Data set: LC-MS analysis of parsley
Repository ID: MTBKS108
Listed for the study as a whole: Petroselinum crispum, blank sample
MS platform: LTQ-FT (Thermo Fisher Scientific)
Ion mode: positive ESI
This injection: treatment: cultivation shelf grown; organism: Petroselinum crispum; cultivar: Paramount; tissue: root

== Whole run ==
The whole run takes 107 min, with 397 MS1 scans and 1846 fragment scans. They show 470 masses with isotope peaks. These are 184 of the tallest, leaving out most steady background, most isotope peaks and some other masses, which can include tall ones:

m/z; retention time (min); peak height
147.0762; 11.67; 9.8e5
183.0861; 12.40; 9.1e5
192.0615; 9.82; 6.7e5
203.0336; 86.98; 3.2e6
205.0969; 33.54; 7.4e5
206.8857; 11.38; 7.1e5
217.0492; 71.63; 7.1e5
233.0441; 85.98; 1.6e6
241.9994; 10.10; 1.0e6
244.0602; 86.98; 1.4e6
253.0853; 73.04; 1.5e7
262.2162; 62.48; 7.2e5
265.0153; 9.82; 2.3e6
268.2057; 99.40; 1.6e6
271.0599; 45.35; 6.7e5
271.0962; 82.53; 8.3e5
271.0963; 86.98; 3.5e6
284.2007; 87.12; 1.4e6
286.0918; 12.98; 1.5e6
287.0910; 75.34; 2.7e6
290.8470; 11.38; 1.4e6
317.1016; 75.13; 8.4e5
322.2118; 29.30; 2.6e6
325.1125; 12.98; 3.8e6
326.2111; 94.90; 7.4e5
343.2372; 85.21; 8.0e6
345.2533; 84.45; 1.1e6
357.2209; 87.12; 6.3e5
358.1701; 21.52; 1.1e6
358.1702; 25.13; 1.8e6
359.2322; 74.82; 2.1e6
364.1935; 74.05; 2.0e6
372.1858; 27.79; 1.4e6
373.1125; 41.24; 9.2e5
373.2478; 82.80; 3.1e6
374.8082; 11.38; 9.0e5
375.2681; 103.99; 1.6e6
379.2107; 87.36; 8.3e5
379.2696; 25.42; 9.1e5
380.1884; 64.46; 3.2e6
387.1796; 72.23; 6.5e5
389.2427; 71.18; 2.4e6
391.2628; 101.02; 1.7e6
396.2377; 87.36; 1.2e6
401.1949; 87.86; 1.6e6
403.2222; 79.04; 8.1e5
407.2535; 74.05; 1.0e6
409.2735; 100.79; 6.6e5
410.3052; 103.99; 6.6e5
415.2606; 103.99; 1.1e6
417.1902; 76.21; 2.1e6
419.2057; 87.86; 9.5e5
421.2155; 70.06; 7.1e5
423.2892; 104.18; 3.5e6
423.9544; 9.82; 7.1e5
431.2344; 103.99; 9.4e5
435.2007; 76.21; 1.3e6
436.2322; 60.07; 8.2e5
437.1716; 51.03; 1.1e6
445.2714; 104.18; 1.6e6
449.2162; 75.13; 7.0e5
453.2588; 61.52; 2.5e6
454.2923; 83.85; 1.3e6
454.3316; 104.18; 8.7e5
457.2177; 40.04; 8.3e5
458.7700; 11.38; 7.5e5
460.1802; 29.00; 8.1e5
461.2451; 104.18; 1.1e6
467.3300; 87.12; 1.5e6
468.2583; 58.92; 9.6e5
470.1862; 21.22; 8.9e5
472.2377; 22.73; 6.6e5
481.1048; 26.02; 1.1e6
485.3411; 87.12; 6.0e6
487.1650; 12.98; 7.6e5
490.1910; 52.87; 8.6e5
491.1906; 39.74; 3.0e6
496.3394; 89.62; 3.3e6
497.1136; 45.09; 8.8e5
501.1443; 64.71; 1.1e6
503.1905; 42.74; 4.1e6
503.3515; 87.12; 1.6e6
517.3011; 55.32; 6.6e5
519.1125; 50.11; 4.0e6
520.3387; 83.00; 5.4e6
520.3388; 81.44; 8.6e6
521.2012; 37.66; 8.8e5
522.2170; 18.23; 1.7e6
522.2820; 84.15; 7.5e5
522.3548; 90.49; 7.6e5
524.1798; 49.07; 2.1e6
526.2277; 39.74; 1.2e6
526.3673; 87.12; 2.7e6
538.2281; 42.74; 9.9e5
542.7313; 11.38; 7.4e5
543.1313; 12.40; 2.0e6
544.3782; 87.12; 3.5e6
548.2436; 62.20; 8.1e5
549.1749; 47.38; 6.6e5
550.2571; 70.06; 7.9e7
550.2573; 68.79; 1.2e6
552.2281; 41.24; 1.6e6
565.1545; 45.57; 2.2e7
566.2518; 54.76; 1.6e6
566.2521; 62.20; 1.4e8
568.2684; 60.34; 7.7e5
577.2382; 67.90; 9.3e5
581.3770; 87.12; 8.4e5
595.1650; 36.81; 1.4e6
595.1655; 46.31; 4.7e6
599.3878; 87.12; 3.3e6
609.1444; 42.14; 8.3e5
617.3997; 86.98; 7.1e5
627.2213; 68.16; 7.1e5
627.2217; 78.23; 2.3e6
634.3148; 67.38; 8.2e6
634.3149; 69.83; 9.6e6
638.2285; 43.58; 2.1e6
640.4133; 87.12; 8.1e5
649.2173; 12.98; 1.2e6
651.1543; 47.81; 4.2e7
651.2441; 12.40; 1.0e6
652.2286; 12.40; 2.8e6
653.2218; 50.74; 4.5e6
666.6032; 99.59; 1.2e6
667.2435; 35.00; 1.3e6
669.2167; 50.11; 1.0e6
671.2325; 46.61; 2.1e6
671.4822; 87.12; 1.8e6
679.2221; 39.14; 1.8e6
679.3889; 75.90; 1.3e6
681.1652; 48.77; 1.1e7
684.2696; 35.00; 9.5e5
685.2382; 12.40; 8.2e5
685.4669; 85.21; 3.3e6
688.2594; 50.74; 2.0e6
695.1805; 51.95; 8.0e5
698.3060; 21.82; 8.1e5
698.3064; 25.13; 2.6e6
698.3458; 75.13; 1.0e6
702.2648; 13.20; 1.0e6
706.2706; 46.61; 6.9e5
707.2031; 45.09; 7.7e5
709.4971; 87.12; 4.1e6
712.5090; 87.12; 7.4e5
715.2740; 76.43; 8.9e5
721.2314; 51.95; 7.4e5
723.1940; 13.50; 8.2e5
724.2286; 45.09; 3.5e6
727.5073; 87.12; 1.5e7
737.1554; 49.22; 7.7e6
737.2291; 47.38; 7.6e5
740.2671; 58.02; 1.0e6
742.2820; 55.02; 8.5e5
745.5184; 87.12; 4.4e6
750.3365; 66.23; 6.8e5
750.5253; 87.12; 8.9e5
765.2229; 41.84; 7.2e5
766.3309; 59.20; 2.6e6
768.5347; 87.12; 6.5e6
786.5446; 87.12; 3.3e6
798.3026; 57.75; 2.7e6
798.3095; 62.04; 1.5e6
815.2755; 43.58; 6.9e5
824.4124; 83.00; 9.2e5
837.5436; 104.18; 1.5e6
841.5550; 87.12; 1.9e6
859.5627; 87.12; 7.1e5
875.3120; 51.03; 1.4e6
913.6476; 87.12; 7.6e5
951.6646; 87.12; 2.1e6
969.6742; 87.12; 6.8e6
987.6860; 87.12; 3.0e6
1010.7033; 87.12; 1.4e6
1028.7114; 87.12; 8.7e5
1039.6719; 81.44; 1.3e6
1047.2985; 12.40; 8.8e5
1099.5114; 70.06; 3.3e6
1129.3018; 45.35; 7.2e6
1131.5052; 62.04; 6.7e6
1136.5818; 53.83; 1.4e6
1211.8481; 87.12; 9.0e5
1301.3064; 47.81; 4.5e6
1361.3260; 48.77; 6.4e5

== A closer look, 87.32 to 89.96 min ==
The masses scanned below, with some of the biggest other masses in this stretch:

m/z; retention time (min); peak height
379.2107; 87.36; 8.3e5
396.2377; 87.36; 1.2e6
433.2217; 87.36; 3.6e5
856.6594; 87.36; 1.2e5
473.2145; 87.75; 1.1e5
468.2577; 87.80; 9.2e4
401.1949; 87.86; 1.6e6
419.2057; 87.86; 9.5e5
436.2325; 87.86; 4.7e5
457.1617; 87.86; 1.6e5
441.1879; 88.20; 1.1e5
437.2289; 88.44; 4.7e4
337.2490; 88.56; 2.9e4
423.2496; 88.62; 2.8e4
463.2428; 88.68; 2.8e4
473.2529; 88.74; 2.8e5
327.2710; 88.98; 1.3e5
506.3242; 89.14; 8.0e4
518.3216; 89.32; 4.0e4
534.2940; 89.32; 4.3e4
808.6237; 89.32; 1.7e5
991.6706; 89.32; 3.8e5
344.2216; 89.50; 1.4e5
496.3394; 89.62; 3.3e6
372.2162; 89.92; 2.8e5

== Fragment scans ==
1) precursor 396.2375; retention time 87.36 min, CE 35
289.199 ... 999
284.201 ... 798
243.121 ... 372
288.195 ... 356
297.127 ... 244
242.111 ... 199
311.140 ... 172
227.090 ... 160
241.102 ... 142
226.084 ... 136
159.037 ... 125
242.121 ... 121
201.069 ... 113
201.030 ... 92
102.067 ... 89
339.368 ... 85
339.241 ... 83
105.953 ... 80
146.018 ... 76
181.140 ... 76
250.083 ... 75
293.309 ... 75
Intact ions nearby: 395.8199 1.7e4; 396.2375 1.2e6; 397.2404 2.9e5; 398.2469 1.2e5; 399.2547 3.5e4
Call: The ion is C21H34NO6+. Another ion of the same compound would help confirm this.

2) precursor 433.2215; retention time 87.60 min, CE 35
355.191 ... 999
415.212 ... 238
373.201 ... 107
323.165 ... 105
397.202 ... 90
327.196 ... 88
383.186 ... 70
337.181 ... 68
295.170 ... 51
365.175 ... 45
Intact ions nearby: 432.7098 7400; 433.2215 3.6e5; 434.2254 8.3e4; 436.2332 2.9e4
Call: The ion is C24H33O7+. (p = 0.99)

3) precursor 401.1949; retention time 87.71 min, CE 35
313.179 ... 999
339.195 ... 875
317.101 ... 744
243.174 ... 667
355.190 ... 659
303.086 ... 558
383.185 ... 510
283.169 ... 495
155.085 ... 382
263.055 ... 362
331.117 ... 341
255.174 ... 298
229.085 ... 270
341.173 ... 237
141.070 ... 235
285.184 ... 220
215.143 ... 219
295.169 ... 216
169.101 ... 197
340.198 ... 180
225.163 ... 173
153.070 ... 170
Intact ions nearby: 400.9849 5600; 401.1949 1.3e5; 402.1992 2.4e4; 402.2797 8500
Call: Ion formula probably C23H29O6+. (p = 0.87)

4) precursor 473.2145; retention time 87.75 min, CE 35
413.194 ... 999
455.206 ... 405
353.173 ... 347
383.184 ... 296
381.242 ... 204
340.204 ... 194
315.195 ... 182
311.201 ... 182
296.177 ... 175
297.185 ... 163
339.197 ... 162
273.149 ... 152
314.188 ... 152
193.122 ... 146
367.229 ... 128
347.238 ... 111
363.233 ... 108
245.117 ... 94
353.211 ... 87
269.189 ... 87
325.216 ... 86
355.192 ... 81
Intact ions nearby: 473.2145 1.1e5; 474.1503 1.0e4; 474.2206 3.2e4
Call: Neutral losses: H2O to 455.206, C2H4O2 to 413.194. Ion C24H34NaO8+, likely [M+Na]+ of C24H34O8; structure open. (p = 0.89)

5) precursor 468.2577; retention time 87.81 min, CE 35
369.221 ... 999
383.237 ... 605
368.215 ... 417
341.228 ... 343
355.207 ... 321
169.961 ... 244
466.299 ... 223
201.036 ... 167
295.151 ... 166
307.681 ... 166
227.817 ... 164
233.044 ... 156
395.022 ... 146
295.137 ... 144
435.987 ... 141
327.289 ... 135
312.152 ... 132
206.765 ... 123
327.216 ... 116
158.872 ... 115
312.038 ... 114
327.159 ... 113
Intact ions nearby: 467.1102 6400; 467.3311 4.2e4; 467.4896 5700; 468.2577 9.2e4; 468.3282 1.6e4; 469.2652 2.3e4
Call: Ion formula probably C24H38NO8+. Another ion of the same compound would help confirm this. Much of the strong signal is not assigned to this ion.

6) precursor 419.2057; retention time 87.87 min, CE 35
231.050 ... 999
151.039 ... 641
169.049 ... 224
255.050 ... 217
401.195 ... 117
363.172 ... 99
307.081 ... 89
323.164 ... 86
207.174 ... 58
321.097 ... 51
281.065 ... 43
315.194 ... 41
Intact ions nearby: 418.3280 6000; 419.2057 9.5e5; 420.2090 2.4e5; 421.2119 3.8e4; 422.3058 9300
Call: Ion formula probably C23H31O7+. (p = 0.63)

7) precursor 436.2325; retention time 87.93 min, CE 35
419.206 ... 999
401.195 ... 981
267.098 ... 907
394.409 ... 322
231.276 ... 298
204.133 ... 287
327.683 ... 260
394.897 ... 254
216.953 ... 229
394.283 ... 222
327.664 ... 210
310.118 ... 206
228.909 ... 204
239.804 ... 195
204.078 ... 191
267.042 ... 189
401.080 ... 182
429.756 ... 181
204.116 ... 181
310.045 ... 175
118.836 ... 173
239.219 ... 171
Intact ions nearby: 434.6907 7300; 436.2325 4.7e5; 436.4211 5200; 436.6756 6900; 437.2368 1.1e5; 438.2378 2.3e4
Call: Comes out with scan 6, and together they fit one molecule, C23H30O7, as [M+H]+ there and [M+NH4]+ here. Going by this scan only: Neutral losses: NH3 to 419.206, H2O + NH3 to 401.195.

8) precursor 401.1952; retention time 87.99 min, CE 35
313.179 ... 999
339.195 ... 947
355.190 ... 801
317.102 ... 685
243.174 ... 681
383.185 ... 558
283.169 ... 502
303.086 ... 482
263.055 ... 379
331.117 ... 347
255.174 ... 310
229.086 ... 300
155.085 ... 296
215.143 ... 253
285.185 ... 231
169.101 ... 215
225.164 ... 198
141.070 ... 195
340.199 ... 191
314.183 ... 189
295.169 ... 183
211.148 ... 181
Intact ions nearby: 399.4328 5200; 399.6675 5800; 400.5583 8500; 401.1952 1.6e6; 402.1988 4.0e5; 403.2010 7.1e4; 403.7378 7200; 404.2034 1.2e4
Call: Elutes with scan 6, which has this ion among its fragments, so it may be a piece broken off in the ion source. Going by this scan only: Ion formula probably C23H29O6+. (p = 0.87)

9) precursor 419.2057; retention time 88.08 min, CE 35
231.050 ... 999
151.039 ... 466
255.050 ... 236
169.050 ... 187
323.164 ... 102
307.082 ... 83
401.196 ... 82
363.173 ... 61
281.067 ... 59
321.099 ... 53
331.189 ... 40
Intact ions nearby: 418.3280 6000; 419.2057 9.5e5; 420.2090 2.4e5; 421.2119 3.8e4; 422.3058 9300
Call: Ion formula probably C23H31O7+. (p = 0.63)

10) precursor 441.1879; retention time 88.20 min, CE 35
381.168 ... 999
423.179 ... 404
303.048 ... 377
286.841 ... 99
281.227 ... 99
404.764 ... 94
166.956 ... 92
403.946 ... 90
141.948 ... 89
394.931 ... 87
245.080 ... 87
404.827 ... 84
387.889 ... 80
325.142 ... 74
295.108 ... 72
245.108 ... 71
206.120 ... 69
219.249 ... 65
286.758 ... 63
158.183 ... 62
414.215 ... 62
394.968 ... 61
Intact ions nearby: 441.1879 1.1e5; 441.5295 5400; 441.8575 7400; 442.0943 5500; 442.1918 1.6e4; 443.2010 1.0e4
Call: Neutral losses: H2O to 423.179, C2H4O2 to 381.168. Ranked ion formulas (unconfirmed): C23H30NaO7+ 0.47.

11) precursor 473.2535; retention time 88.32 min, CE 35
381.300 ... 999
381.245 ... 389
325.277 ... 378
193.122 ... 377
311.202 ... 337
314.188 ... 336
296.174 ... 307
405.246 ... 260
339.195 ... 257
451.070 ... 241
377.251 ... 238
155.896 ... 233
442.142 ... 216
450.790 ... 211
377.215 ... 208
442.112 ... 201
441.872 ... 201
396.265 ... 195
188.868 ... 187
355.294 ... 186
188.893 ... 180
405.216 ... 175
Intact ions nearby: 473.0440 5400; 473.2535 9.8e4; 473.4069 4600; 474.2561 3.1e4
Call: Neutral losses: C6H10O5 to 311.202. Ion formula probably C27H37O7+. Much of the strong signal is not assigned to this ion.

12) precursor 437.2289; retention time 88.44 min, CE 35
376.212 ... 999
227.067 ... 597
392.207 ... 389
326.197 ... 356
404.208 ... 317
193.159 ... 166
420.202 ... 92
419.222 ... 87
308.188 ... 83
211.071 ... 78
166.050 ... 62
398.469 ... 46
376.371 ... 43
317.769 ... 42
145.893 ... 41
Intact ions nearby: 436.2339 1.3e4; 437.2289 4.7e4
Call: Neutral losses: CH3NO to 392.207. Ranked ion formulas (unconfirmed): C22H33N2O7+ 0.63. The first would be C22H32N2O7 as [M+H]+.

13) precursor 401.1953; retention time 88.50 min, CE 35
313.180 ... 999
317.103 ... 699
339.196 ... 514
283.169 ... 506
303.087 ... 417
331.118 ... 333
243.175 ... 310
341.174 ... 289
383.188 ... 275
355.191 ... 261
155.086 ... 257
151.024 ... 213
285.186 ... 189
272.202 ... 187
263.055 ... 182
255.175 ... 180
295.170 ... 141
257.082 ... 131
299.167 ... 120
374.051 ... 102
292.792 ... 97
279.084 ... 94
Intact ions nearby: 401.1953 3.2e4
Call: This mass peaks at the same time as that of scan 6, whose fragments include this mass, so it may be a piece formed before the scan. Without that clue: The ion is C23H29O6+. (p = 0.99)

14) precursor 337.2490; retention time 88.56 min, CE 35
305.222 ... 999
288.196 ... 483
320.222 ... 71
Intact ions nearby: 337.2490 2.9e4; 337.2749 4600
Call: The ion is C19H33N2O3+. (p = 0.96)

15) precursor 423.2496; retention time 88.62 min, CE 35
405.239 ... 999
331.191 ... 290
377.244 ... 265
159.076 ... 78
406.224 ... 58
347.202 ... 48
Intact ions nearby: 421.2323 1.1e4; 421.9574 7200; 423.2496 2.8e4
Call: Neutral losses: H2O to 405.239, CH2O2 to 377.244. Ranked ion formulas (unconfirmed): C22H35N2O6+ 0.68. The first would be C22H34N2O6 as [M+H]+.

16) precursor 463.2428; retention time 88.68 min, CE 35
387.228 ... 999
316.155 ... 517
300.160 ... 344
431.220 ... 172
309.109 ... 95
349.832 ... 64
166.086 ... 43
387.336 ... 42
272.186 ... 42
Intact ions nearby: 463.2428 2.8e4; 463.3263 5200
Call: Ranked ion formulas (unconfirmed): C24H35N2O7+ 0.09.

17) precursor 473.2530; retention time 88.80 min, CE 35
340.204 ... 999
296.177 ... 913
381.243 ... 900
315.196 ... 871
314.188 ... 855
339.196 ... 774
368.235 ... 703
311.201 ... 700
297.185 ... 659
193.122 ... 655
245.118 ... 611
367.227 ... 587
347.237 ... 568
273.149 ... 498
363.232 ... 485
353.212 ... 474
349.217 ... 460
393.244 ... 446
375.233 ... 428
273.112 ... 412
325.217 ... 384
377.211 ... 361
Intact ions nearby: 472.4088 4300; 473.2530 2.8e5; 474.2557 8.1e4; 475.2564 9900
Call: Neutral losses: C6H10O5 to 311.201. Ion formula probably C27H37O7+. (p = 0.84)

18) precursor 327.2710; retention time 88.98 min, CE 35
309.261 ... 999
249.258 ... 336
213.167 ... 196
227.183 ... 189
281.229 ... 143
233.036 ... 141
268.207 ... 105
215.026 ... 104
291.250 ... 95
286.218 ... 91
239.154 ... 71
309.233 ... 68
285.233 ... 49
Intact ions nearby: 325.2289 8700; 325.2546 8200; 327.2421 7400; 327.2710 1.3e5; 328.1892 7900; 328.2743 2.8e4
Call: Neutral losses: H2O to 309.261, C2H6O to 281.229. Ranked ion formulas (unconfirmed): C20H39OS+ 0.13.

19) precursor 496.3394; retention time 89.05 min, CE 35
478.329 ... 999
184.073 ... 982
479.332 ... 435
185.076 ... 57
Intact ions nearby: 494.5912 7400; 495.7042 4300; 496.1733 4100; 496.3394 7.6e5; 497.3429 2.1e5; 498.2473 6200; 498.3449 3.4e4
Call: The ion is C24H51NO7P+. (p = 0.98)

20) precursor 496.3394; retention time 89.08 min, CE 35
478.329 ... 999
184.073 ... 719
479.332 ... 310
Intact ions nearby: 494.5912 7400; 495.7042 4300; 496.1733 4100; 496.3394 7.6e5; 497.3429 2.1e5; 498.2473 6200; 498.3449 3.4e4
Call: The ion is C24H51NO7P+. (p = 1.00) Likely class: Glycerophospholipids.

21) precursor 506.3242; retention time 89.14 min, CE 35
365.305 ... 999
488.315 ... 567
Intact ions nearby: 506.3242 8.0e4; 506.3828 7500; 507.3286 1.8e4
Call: Fragments are those of a lysophosphatidylethanolamine. Mass fits LPE 20:2, C25H48NO7P, as [M+H]+.

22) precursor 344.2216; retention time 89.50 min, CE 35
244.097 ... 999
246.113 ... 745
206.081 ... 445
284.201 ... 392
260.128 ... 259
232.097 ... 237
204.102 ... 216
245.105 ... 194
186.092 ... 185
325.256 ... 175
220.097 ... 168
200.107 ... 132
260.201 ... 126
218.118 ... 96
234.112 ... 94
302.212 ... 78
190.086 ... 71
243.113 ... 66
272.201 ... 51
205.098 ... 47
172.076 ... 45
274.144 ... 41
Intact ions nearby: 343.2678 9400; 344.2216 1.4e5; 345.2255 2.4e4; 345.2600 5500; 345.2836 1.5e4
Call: Ion formula probably C21H30NO3+. (p = 0.60)

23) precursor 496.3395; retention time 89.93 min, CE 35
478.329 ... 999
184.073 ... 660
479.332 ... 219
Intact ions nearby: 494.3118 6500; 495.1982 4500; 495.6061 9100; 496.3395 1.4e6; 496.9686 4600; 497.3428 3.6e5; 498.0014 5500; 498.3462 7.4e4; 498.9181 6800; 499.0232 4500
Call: The ion is C24H51NO7P+. (p = 0.99)

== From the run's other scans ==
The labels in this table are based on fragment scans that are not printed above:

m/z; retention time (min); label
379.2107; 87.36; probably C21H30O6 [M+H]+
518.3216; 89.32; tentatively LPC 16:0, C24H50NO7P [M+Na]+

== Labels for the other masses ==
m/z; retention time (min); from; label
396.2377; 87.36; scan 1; probably C21H34NO6+
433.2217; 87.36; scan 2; C24H33O7+
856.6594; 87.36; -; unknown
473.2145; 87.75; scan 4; probably C24H34O8 [M+Na]+
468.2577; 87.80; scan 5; tentatively C24H38NO8+ (the spectrum may be mixed)
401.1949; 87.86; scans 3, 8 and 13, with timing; C23H29O6+, probably an in-source fragment of the molecule that gives 419.2057 (tentatively C23H30O7)
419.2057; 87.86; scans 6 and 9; tentatively C23H31O7+, which with 436.2325, 457.1617 and 401.1949 fits [M+H]+ of C23H30O7
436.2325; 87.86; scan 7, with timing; probably [M+NH4]+ of the molecule that gives 419.2057 (tentatively C23H30O7)
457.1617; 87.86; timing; probably [M+K]+ of the molecule that gives 419.2057 (tentatively C23H30O7)
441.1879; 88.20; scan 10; unknown
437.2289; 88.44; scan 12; unknown
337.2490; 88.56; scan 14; C19H33N2O3+
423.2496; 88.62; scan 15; unknown
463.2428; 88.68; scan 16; unknown
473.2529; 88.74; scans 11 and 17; tentatively C27H37O7+ (the spectrum may be mixed)
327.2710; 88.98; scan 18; unknown
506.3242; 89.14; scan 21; LPE 20:2, C25H48NO7P [M+H]+
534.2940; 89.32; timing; probably [M+K]+ of the molecule that gives 518.3216 (tentatively LPC 16:0)
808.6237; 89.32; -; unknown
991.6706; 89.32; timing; probably [2M+H]+ of the molecule that gives 518.3216 (tentatively LPC 16:0)
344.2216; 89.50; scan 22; tentatively C21H30NO3+
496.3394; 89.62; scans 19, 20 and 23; C24H51NO7P+
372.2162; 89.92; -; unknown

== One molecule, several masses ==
- At 87.86 min, 4 masses probably come from one molecule, C23H30O7: 419.2057 [M+H]+, 436.2325 [M+NH4]+, 457.1617 [M+K]+ and 401.1949 fragment.
- At 89.32 min, 3 masses probably come from one molecule, tentatively LPC 16:0 (C24H50NO7P): 518.3216 [M+Na]+, 534.2940 [M+K]+ and 991.6706 [2M+H]+.